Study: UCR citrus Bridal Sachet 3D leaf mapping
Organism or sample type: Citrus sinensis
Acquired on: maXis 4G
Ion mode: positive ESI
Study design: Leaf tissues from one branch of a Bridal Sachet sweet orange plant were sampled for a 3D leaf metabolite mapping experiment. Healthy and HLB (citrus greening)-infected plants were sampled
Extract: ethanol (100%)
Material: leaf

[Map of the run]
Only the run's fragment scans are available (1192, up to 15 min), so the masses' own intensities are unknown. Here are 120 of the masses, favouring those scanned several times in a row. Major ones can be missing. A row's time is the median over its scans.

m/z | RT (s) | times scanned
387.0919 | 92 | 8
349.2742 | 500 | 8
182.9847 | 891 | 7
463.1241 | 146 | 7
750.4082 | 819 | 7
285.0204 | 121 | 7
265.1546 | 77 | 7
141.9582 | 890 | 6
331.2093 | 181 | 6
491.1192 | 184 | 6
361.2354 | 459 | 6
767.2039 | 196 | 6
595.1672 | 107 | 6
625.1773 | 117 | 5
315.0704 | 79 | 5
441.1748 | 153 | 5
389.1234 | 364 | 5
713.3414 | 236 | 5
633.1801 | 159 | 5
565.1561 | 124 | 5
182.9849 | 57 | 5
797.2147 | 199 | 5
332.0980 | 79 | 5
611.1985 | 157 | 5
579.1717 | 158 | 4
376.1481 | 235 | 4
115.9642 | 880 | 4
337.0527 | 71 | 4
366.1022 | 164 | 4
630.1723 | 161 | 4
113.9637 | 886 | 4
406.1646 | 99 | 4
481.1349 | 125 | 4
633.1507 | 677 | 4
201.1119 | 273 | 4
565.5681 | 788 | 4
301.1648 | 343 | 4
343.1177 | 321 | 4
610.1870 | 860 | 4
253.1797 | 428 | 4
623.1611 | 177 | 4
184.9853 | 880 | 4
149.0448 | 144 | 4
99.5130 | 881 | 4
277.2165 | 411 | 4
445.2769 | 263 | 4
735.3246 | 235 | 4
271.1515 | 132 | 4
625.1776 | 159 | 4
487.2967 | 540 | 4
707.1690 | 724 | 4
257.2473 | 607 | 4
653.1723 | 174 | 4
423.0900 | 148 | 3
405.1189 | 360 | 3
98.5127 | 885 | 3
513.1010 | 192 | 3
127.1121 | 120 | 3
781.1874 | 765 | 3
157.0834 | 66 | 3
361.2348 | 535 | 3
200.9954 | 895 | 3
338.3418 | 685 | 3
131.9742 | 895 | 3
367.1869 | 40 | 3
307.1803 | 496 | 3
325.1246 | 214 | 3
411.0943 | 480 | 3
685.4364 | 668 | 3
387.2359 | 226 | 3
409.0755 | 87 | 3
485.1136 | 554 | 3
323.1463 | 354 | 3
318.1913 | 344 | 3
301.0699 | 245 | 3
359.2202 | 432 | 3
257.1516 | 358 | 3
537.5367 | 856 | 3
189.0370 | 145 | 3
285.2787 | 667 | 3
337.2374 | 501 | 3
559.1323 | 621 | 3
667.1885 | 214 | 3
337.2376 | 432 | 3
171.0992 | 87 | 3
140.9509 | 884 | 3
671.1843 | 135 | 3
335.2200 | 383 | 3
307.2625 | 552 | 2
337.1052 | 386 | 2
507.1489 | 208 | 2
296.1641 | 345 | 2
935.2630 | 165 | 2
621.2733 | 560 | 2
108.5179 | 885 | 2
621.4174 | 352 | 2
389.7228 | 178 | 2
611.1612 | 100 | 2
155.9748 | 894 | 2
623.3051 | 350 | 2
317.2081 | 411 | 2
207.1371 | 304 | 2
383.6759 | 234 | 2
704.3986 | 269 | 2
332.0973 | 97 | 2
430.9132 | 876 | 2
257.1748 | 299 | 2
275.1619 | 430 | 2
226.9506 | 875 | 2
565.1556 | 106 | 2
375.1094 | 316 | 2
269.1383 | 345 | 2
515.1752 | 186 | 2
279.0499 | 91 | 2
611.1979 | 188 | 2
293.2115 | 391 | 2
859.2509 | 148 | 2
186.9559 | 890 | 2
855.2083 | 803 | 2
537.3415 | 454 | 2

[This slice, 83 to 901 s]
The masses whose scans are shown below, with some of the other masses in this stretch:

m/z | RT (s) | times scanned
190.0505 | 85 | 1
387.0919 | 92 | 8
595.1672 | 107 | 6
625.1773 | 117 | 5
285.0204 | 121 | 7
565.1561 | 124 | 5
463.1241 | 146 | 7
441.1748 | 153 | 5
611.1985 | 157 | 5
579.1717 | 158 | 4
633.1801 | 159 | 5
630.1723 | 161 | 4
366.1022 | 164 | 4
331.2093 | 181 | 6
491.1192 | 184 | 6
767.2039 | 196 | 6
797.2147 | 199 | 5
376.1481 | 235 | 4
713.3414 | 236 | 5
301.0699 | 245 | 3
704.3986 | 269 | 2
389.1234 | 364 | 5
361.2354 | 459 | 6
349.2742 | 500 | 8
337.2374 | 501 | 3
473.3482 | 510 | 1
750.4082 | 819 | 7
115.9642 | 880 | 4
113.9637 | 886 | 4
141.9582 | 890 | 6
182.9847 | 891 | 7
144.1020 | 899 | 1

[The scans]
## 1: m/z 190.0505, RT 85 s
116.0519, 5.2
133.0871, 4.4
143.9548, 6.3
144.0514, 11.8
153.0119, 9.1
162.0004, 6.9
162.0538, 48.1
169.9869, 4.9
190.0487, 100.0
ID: [M+H]+ of C10H7NO3, probably Kynurenic acid, O=C(O)c1cc(=O)c2ccccc2[nH]1. Likely class: Quinolines and derivatives. This scan alone may not settle the call.
Chance of each structure for C10H7NO3 [M+H]+:
- 74% Kynurenic acid, O=C(O)c1cc(=O)c2ccccc2[nH]1
- 5% 8-hydroxy-2-quinolinecarboxylic acid, O=C(O)c1ccc2cccc(O)c2n1
- 21% other
Assigned peaks:
- 190.0487 precursor
- 162.0538 C9H8NO2+ (loss of CO)

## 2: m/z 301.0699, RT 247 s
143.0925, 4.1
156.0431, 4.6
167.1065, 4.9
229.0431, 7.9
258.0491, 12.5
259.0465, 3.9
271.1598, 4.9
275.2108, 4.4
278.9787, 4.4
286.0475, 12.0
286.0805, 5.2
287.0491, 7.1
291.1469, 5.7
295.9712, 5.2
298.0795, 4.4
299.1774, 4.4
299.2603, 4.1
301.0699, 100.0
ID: Tentative composition C16H13O6+.

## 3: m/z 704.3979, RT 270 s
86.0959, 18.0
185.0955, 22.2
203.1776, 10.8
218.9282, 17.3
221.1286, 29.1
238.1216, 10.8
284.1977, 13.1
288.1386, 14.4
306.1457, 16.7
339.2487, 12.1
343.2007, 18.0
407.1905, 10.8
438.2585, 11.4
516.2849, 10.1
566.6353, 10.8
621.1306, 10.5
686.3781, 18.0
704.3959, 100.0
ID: Ion C34H54N7O9+, likely [M+H]+ of C34H53N7O9; structure open. Likely class: Carboxylic acids and derivatives. This scan alone may not settle the call.
Assigned peaks:
- 704.3959 precursor
- 686.3781 C34H52N7O8+ (loss of H2O)
- 343.2007 C20H27N2O3+
- 238.1216 C16H16NO+
- 221.1286 C12H17N2O2+
- 203.1776 C15H23+
- 185.0955 C13H13O+
- 86.0959 C5H12N+

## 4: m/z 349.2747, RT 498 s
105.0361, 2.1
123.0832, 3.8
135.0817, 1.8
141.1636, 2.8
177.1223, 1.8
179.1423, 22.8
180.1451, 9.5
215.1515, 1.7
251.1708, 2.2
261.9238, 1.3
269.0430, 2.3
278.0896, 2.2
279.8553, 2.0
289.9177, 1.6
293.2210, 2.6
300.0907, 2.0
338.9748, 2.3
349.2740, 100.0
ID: Ion C22H37O3+, likely [M+H]+ of C22H36O3; structure open. This scan alone may not settle the call.
Chance of each structure for C22H36O3 [M+H]+:
- 45% 12,15-Epoxy-13,14-dimethyleicosa-10,12,14-trienoic acid, CCCCCc1oc(C=CCCCCCCCCC(=O)O)c(C)c1C
- 4% 10-(4-octylfuran-3-yl)dec-8-enoic acid, CCCCCCCCc1cocc1CC=CCCCCCCC(=O)O
- 51% other
Assigned peaks:
- 349.2740 precursor
- 179.1423 C12H19O+
- 141.1636 C10H21+

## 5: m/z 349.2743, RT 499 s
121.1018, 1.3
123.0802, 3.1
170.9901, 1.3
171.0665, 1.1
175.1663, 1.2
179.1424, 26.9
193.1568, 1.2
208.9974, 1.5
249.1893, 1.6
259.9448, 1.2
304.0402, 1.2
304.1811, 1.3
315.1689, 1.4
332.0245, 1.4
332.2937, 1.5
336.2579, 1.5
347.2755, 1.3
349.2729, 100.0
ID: Tentative composition C22H37O3+.
Assigned peaks:
- 349.2729 precursor
- 193.1568 C13H21O+
- 179.1424 C12H19O+
- 123.0802 C8H11O+
- 121.1018 C9H13+

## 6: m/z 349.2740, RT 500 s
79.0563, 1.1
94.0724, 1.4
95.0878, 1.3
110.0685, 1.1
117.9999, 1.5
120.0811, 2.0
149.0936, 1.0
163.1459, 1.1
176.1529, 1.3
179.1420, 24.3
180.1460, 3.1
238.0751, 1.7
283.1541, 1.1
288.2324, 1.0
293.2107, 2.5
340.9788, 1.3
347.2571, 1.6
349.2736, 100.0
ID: Tentative composition C22H37O3+.
Chance of each structure for C22H36O3 [M+H]+:
- 8% 12,15-Epoxy-13,14-dimethyleicosa-10,12,14-trienoic acid, CCCCCc1oc(C=CCCCCCCCCC(=O)O)c(C)c1C
- 6% CCCC=Cc1oc(CCCCCCCCCCC(=O)O)c(C)c1C
- 4% CCCCCC1CCC(C=O)(CC=C(C)CCC=C(C)C)C(O)C1=O
- 82% other
Assigned peaks:
- 349.2736 precursor
- 293.2107 C18H29O3+ (loss of C4H8)
- 179.1420 C12H19O+

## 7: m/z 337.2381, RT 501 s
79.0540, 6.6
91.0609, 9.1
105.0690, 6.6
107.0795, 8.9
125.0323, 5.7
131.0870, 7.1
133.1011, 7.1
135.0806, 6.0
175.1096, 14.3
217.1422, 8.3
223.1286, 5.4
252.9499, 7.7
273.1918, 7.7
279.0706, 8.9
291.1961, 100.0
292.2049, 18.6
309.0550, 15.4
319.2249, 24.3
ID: Ion C20H33O4+, likely [M+H]+ of C20H32O4; structure open.
Assigned peaks:
- 319.2249 C20H31O3+ (loss of H2O)
- 291.1961 C18H27O3+ (loss of C2H6O)
- 217.1422 C11H21O4+
- 175.1096 C12H15O+
- 135.0806 C9H11O+
- 133.1011 C10H13+
- 105.0690 C8H9+
- 79.0540 C6H7+

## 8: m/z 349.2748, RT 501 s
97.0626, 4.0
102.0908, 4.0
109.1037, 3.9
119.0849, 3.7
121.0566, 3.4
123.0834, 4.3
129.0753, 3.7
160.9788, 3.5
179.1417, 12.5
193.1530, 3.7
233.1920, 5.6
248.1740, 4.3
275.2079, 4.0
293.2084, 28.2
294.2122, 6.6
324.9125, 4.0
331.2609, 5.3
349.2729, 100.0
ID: Composition C22H37O3+; not identified further. This scan alone may not settle the call.

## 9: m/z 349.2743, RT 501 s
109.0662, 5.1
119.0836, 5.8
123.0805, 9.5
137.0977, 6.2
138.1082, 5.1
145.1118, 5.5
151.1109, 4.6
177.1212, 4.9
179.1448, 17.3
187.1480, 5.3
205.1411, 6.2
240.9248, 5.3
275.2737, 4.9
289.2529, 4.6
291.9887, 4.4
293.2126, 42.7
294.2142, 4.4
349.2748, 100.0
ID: Tentative composition C22H37O3+. This scan alone may not settle the call.
Assigned peaks:
- 349.2748 precursor
- 293.2126 C18H29O3+ (loss of C4H8)
- 289.2529 C20H33O+ (loss of C2H4O2)
- 275.2737 C20H35+ (loss of C2H2O3)
- 187.1480 C14H19+
- 151.1109 C10H15O+
- 123.0805 C8H11O+
- 119.0836 C9H11+

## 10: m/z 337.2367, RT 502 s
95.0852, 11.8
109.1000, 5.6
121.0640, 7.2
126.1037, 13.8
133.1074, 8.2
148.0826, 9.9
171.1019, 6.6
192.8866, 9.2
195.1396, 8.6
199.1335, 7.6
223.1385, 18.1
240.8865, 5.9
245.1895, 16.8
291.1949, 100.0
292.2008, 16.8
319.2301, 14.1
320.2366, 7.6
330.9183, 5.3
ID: Tentative composition C20H33O4+.
Assigned peaks:
- 291.1949 C18H27O3+ (loss of C2H6O)
- 245.1895 C17H25O+ (loss of C3H8O3)
- 199.1335 C11H19O3+
- 171.1019 C9H15O3+
- 121.0640 C8H9O+
- 109.1000 C8H13+
- 95.0852 C7H11+

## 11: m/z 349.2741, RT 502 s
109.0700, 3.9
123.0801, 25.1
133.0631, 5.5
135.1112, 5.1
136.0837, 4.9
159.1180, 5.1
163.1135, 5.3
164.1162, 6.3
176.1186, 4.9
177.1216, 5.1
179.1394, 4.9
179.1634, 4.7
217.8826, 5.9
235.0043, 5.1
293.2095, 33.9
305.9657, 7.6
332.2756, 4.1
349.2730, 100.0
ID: Composition C22H37O3+; not identified further. This scan alone may not settle the call.

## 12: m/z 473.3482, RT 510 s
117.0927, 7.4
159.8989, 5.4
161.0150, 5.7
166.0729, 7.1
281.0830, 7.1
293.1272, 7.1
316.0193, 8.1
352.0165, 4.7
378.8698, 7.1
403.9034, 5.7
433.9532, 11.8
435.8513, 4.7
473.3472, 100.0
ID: Tentative composition C24H50NaO7+. This ion alone may not settle the call.

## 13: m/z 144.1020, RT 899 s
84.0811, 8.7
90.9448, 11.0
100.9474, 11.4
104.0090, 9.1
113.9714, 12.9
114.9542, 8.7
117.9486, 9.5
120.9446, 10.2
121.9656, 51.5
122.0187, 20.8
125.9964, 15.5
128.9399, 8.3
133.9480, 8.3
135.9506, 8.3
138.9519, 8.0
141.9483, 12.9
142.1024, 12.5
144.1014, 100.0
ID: Tentative composition C7H14NO2+. This scan alone may not settle the call. Much of the strong signal is not assigned to this ion.

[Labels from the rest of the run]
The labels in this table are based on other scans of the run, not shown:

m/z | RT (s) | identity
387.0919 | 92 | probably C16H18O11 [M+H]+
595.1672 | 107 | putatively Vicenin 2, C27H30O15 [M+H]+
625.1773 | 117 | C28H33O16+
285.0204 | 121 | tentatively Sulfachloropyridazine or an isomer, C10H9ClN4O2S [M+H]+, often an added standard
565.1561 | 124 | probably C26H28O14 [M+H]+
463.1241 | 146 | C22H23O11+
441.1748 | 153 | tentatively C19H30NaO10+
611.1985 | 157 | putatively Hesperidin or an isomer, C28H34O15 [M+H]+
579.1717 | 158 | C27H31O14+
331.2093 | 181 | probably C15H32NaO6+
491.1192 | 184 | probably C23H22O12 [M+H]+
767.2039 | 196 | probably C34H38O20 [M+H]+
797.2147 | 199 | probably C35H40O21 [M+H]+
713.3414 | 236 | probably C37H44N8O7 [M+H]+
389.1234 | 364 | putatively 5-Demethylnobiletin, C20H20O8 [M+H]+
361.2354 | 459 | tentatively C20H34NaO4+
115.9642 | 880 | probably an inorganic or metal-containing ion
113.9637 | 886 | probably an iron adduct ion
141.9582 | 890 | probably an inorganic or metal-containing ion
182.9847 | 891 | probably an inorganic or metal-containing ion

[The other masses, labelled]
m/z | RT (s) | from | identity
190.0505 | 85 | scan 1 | likely Kynurenic acid, C10H7NO3 [M+H]+
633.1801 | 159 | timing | probably [M+Na]+ of the molecule that gives 611.1985 (putatively Hesperidin or an isomer)
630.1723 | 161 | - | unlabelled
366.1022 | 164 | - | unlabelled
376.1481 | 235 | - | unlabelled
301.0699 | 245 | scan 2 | tentatively C16H13O6+
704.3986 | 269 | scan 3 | probably C34H53N7O9 [M+H]+
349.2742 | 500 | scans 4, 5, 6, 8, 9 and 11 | probably C22H36O3 [M+H]+
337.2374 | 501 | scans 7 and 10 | probably C20H32O4 [M+H]+
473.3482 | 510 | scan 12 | tentatively C24H50NaO7+
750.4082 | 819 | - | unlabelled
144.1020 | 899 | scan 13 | tentatively C7H14NO2+ (the spectrum may be mixed)

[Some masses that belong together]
- At 157 s, 2 masses probably come from one molecule, putatively Hesperidin or an isomer (C28H34O15): 611.1985 [M+H]+ and 633.1801 [M+Na]+.